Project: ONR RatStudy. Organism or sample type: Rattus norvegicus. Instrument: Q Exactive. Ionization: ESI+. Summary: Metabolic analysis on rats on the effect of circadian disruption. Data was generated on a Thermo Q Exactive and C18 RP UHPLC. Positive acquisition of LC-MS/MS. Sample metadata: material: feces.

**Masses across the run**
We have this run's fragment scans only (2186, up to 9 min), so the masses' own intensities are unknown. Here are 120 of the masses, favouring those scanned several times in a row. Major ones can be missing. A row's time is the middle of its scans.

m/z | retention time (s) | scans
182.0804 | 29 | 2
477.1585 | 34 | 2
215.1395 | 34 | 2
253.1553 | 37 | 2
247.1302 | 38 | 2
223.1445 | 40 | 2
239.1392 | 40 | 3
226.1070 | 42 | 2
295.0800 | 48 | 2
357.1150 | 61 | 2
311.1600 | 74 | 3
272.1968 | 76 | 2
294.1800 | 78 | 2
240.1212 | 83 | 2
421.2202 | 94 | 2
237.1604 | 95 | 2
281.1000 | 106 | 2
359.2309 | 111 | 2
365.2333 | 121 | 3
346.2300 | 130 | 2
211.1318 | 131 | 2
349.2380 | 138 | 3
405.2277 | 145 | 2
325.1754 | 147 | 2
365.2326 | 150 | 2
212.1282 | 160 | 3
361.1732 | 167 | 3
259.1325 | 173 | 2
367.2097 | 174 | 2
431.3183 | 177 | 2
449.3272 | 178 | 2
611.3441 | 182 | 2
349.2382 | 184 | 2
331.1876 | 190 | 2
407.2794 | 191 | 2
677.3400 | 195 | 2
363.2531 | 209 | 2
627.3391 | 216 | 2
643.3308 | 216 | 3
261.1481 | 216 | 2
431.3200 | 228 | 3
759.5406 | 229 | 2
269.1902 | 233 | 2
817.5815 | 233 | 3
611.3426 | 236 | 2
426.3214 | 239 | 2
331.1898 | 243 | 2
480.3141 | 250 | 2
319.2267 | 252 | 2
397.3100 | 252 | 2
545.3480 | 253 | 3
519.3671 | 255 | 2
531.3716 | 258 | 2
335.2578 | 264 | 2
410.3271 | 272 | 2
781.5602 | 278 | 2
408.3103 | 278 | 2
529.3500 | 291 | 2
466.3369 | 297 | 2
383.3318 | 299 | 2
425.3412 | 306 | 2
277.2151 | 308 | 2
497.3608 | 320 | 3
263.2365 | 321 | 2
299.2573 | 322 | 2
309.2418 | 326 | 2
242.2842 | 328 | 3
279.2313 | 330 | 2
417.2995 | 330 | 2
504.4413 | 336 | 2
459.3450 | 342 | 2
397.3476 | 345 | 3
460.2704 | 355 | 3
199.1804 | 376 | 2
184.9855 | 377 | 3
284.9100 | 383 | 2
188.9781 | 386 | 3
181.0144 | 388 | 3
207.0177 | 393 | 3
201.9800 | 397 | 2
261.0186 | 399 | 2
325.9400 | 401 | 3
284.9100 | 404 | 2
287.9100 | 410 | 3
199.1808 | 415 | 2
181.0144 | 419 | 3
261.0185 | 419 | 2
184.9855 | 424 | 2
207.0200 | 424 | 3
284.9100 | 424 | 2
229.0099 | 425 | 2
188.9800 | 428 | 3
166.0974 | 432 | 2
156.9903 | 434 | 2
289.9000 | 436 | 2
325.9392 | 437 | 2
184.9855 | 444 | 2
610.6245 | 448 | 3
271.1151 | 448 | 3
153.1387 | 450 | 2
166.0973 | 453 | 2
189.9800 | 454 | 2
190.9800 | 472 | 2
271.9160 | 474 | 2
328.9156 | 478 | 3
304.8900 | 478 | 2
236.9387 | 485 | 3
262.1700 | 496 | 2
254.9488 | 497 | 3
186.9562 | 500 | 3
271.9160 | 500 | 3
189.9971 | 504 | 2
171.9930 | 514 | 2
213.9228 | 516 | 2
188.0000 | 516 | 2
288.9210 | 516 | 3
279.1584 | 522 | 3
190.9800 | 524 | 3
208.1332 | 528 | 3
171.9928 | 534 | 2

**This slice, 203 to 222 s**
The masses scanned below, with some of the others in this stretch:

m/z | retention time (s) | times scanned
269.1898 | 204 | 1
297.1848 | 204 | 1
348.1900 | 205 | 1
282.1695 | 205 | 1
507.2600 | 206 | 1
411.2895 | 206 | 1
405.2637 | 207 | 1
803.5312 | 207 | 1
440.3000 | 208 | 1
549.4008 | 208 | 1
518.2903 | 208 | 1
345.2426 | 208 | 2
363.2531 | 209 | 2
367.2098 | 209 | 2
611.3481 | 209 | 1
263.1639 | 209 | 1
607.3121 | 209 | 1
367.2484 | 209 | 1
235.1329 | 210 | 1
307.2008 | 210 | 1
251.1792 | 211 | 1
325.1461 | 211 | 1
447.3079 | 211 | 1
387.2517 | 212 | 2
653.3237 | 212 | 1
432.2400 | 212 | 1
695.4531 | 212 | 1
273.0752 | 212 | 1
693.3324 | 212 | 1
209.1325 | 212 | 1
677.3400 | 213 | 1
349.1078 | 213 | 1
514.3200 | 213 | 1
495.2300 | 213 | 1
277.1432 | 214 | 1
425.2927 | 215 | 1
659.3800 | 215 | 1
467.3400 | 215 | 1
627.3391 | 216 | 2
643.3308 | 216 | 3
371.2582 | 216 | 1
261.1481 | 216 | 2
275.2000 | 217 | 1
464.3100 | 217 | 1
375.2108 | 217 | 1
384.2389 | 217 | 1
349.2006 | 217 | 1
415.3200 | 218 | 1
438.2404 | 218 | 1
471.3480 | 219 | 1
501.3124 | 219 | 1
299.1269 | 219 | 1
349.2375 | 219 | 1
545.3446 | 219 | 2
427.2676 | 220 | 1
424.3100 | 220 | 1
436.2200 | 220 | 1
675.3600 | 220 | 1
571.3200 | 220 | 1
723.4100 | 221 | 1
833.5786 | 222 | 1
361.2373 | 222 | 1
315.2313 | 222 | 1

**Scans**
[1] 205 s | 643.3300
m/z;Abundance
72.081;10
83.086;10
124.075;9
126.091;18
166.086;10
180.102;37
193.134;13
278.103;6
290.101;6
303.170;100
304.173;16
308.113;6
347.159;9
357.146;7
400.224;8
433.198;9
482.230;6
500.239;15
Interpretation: Ion formula probably C33H47N4O9+. This scan alone may not settle the call. (p = 0.73)

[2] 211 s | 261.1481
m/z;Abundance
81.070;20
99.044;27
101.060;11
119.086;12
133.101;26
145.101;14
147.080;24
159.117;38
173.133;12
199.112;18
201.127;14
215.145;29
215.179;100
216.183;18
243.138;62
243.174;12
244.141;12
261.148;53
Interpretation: Assigned ions: 243.138 C16H19O2+, 159.117 C12H15+. The ion is C16H21O3+. (p = 1.00)

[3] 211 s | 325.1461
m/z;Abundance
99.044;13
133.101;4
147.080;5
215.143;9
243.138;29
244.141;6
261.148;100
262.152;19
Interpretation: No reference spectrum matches. Tentative formulas, best first: C17H25O4S+, score 0.14.

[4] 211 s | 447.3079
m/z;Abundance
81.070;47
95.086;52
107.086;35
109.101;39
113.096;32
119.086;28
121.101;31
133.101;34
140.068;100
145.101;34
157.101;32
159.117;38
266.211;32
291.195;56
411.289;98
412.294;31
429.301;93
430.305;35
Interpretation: Fragments: 429.301 C27H41O4+, 411.289 C27H39O3+, 291.195 C18H27O3+. The ion is C27H43O5+. (p = 0.98)

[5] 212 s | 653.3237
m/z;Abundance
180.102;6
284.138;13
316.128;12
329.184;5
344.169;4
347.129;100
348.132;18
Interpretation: Fragments: 347.129 C22H19O4+, 180.102 C10H14NO2+. Ion formula probably C39H45N2O7+. (p = 0.56)

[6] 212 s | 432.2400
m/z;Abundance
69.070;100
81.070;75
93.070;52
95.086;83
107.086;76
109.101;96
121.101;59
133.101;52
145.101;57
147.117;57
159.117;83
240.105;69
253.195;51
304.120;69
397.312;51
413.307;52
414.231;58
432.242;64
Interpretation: Peaks explained: 159.117 C12H15+, 109.101 C8H13+, 95.086 C7H11+, 69.070 C5H9+. Ion formula probably C21H38NO6S+. (p = 0.50)

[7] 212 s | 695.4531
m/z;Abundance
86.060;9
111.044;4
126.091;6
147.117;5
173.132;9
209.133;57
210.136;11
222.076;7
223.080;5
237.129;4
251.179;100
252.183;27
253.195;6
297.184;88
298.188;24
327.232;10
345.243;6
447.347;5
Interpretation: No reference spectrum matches. No confident formula. Low-mass fragments fit 173.132 C13H17+, 147.117 C11H15+, 86.060 C4H8NO+.

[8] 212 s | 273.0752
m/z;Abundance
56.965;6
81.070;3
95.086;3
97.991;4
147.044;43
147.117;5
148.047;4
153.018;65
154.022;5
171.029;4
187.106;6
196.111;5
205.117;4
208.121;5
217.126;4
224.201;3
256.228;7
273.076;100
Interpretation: Assigned ions: 171.029 C7H7O5+, 153.018 C7H5O4+, 147.044 C9H7O2+. C15H13O5+; most likely C15H12O5 as [M+H]+. No structure assigned. (p = 0.90).
Possible structures for C15H12O5 [M+H]+ (probability): naringenin, O=C1CC(c2ccc(O)cc2)Oc2cc(O)cc(O)c21, p=36%; Naringenin chalcone, O=C(C=Cc1ccc(O)cc1)c1c(O)cc(O)cc1O, p=16%; other, p=48%

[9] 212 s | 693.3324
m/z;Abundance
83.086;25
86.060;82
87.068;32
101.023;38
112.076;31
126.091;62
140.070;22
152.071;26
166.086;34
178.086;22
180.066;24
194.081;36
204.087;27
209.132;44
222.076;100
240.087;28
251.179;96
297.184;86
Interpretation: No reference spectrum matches. No confident formula. Low-mass fragments fit 101.023 C4H5O3+, 86.060 C4H8NO+, 83.086 C6H11+.

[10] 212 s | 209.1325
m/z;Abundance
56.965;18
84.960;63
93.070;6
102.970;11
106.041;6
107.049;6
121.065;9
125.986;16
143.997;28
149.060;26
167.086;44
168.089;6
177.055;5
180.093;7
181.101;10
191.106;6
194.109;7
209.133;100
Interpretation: Ion formula probably C16H17+. May be an in-source fragment. Much of the strong signal is not assigned to this ion.

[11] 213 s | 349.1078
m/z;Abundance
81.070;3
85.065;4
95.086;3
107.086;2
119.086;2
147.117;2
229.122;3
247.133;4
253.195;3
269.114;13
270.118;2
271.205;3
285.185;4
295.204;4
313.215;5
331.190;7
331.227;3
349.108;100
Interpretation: Fragment formulas: 269.114 C15H18NaO3+, 85.065 C5H9O+. C16H22NaO5S+; most likely C16H22O5S as [M+Na]+. No structure assigned. (p = 0.89)

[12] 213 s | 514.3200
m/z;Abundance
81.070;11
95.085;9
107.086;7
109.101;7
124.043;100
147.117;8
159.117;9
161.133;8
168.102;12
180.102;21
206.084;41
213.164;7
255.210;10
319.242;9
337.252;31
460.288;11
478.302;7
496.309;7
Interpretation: Assigned product ions: 337.252 C24H33O+, 206.084 C8H16NO3S+, 180.102 C10H14NO2+, 124.043 C3H10NO2S+. Tentatively CC(CCC(=O)NCCS(C)(=O)=O)C1CCC2C3C(O)CC4CC(O)CCC4(C)C3CC(O)C12C or a related isomer (C27H47NO6S, [M+H]+). (p = 0.51). Class: Steroids and steroid derivatives.
Possible structures for C27H47NO6S [M+H]+ (probability): CC(CCC(=O)NCCS(C)(=O)=O)C1CCC2C3C(O)CC4CC(O)CCC4(C)C3CC(O)C12C, p=25%; CC(CCC(=O)NCCS(C)(=O)=O)C1CCC2C3C(O)C(O)C4CC(O)CCC4(C)C3CCC12C (in silico), p=6%; other, p=69%

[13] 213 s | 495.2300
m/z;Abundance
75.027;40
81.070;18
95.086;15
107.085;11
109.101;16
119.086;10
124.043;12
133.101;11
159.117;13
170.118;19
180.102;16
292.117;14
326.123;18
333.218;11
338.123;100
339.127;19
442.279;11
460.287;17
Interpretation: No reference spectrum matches. No confident formula. Low-mass fragments fit 159.117 C12H15+, 133.101 C10H13+, 109.101 C8H13+, 95.086 C7H11+, 81.070 C6H9+.

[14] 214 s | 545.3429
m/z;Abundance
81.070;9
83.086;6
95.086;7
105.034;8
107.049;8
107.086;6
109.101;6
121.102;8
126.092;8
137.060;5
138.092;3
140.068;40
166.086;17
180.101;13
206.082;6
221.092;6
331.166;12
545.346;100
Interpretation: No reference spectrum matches. No confident formula. Low-mass fragments fit 126.092 C7H12NO+, 109.101 C8H13+, 107.086 C8H11+, 95.086 C7H11+, 81.070 C6H9+.

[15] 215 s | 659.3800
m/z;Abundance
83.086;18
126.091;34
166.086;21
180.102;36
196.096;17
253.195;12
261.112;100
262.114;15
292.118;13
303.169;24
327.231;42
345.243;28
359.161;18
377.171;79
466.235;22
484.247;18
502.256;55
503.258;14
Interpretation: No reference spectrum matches. No confident formula. Low-mass fragments fit 83.086 C6H11+.

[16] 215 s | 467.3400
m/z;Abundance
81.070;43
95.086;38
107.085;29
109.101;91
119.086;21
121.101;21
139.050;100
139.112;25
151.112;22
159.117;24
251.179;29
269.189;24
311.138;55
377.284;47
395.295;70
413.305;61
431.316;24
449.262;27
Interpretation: Assigned product ions: 413.305 C27H41O3+, 395.295 C27H39O2+, 109.101 C8H13+. Ion formula probably C27H47O6+. (p = 0.50)

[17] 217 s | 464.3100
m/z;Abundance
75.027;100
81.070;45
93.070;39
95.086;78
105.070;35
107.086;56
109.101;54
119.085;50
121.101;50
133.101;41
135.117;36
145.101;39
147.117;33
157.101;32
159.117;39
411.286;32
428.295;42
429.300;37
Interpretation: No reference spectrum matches. No confident formula. Low-mass fragments fit 119.085 C9H11+, 109.101 C8H13+, 107.086 C8H11+, 95.086 C7H11+, 81.070 C6H9+.

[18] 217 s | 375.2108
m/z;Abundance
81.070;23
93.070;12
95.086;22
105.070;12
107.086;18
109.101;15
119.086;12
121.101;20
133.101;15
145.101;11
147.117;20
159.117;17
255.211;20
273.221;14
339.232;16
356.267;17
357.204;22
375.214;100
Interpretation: Ion formula probably C20H32NaO5+. This scan alone may not settle the call. (p = 0.82).
Possible structures for C20H32O5 [M+Na]+ (probability): PGI2, CCCCCC(O)C=CC1C(O)CC2OC(=CCCCC(=O)O)CC21, p=26%; Thromboxane A2, CCCCCC(O)C=CC1OC2CC(O2)C1CC=CCCCC(=O)O, p=6%; other, p=68%

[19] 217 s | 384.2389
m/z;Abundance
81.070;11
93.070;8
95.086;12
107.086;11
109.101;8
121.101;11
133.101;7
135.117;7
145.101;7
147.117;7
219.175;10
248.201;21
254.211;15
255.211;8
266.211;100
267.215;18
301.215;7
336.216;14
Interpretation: Assigned product ions: 336.216 C19H30NO4+, 266.211 C16H28NO2+, 254.211 C15H28NO2+, 248.201 C16H26NO+. Ion formula probably C20H34NO6+. (p = 0.76)

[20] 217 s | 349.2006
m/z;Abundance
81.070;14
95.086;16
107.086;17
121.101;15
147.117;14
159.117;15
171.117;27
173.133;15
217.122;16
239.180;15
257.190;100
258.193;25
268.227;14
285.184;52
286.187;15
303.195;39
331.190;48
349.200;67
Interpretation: Fragments: 285.184 C19H25O2+, 257.190 C18H25O+. C20H29O5+; most likely C20H28O5 as [M+H]+. No structure assigned. (p = 0.92).
Possible structures for C20H28O5 [M+H]+ (probability): Gibberellin A53, C=C1CC23CC1(O)CCC2C1(C)CCCC(C)(C(=O)O)C1C3C(=O)O, p=8%; C=C1CC23CC1CCC2C1(CO)CCCC(C)(C(=O)O)C1C3C(=O)O, p=7%; C=C1CC2(C=O)CC1CCC2C1(C)CCCC(C)(C(=O)O)C1C(=O)O, p=3%; other, p=82%

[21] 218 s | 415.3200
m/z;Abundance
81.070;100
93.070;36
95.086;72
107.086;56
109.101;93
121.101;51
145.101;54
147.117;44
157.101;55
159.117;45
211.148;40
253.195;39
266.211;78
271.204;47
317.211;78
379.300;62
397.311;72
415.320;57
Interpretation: Peaks explained: 109.101 C8H13+, 81.070 C6H9+. The ion is C27H43O3+. (p = 0.99)

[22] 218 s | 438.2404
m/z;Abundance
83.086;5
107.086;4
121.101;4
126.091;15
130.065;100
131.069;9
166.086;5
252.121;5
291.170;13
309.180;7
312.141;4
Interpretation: Assigned ions: 130.065 C9H8N+, 126.091 C7H12NO+. C25H32N3O4+; most likely C25H31N3O4 as [M+H]+. No structure assigned. (p = 0.72)

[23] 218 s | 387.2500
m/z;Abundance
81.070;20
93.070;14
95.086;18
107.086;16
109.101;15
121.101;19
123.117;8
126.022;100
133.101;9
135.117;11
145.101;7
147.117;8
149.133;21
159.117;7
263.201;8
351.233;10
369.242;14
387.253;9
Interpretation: Fragment formulas: 149.133 C11H17+, 107.086 C8H11+, 95.086 C7H11+, 81.070 C6H9+. The ion is C24H35O4+. (p = 0.91) Class: Steroids and steroid derivatives.

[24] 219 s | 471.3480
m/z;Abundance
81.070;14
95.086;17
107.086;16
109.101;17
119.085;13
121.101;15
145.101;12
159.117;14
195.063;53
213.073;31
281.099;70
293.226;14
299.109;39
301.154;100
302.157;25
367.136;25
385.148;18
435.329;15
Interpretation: Assigned product ions: 435.329 C30H43O2+, 159.117 C12H15+, 109.101 C8H13+, 107.086 C8H11+, 95.086 C7H11+, 81.070 C6H9+. Ion formula probably C30H47O4+. Much of the strong signal is not assigned to this ion.

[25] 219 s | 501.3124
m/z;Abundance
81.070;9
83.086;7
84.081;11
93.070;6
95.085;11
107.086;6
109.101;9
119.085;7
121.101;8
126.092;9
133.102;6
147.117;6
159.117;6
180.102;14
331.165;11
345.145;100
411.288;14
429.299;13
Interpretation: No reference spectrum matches. No confident formula. Low-mass fragments fit 109.101 C8H13+, 95.085 C7H11+, 84.081 C5H10N+, 83.086 C6H11+, 81.070 C6H9+.

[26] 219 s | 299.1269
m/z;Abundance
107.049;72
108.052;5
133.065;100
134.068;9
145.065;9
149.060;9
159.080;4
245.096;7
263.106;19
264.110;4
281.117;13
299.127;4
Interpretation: Assigned product ions: 263.106 C18H15O2+, 133.065 C9H9O+, 107.049 C7H7O+. Neutral formula C18H18O4 ([M+H]+); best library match Enterolactone, SMILES C1(Cc2cccc(O)c2)C(=O)OCC1Cc1cccc(O)c1. Compound class: Lignans, neolignans and related compounds > Furanoid lignans.

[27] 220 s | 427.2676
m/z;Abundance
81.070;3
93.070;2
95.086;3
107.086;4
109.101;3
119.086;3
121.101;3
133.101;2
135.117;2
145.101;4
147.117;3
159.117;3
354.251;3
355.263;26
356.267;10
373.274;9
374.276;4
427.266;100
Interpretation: The ion is C21H40NaO7+. Another ion of the same compound would help confirm this.

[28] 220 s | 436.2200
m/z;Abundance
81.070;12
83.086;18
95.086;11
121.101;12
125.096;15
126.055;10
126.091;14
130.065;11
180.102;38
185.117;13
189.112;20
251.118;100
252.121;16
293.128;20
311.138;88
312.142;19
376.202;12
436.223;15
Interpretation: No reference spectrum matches. No confident formula. Low-mass fragments fit 130.065 C9H8N+, 95.086 C7H11+, 83.086 C6H11+, 81.070 C6H9+.

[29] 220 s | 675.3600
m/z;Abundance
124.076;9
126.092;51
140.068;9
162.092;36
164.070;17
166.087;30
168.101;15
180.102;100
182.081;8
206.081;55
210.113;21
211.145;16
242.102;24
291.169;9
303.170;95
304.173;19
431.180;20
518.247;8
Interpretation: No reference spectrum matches. No confident formula.

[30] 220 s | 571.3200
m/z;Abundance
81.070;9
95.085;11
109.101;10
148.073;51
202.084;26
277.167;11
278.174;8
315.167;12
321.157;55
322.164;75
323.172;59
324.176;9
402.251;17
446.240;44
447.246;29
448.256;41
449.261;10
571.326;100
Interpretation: Fragment formulas: 446.240 C25H33N3NaO3+, 148.073 C7H11NNaO+. Ion formula probably C32H44N4NaO4+. (p = 0.66)

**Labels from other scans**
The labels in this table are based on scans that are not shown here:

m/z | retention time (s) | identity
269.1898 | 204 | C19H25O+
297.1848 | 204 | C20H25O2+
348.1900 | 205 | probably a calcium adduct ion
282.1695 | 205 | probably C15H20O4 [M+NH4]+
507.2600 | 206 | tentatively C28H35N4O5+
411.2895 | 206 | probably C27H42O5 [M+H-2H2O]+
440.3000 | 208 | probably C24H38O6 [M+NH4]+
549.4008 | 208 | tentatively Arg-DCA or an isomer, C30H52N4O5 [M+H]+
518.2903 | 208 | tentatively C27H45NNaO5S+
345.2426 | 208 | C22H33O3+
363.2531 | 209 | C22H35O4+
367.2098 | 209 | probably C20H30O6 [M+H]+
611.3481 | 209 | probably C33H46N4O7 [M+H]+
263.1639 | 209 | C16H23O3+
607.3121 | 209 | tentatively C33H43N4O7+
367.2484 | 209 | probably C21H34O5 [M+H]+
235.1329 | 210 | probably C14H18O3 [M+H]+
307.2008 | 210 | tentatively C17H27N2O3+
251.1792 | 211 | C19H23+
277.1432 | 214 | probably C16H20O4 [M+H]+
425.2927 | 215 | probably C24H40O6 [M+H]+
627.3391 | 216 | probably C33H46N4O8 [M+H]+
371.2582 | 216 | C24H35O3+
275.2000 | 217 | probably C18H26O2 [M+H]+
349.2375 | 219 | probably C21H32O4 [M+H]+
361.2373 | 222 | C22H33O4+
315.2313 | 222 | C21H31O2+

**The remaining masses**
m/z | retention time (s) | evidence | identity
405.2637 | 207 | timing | probably [M+H-H2O]+ of the molecule that gives 440.3000 (C24H38O6)
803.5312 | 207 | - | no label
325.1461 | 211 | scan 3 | no label
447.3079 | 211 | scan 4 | C27H43O5+
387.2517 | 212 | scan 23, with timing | probably [M+H-2H2O]+ of the molecule that gives 440.3000 (C24H38O6)
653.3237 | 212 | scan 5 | tentatively C39H45N2O7+
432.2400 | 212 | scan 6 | tentatively C21H38NO6S+
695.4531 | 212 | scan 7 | no label
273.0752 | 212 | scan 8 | probably C15H12O5 [M+H]+
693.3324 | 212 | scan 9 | no label
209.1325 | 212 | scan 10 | tentatively C16H17+ (the spectrum may be mixed)
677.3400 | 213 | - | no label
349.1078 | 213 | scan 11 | probably C16H22O5S [M+Na]+
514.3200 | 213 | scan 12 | tentatively CC(CCC(=O)NCCS(C)(=O)=O)C1CCC2C3C(O)CC4CC(O)CCC4(C)C3CC(O)C12C or an isomer, C27H47NO6S [M+H]+
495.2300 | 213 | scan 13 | no label
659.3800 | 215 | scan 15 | no label
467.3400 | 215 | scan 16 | tentatively C27H47O6+
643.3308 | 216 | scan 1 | tentatively C33H47N4O9+
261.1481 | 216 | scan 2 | C16H21O3+
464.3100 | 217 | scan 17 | no label
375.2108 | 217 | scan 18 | tentatively C20H32NaO5+
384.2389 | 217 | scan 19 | tentatively C20H34NO6+
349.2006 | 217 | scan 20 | probably C20H28O5 [M+H]+
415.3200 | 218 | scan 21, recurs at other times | C27H43O3+ (perhaps background, or a peak's tail)
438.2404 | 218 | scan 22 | probably C25H31N3O4 [M+H]+
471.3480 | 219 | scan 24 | tentatively C30H47O4+ (the spectrum may be mixed)
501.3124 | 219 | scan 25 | no label
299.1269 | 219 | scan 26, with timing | putatively Enterolactone, C18H18O4 [M+H]+, though it may just be [M+Na]+ of the molecule that gives 277.1432 (C16H20O4)
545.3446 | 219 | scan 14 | no label
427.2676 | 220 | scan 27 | probably C21H40NaO7+
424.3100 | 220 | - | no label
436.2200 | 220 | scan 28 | no label
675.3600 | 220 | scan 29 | no label
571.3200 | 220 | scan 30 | tentatively C32H44N4NaO4+
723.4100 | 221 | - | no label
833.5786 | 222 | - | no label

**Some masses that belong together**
- At 208 s, 3 masses probably come from one molecule, C24H38O6: 440.3000 [M+NH4]+, 405.2637 [M+H-H2O]+ and 387.2517 [M+H-2H2O]+.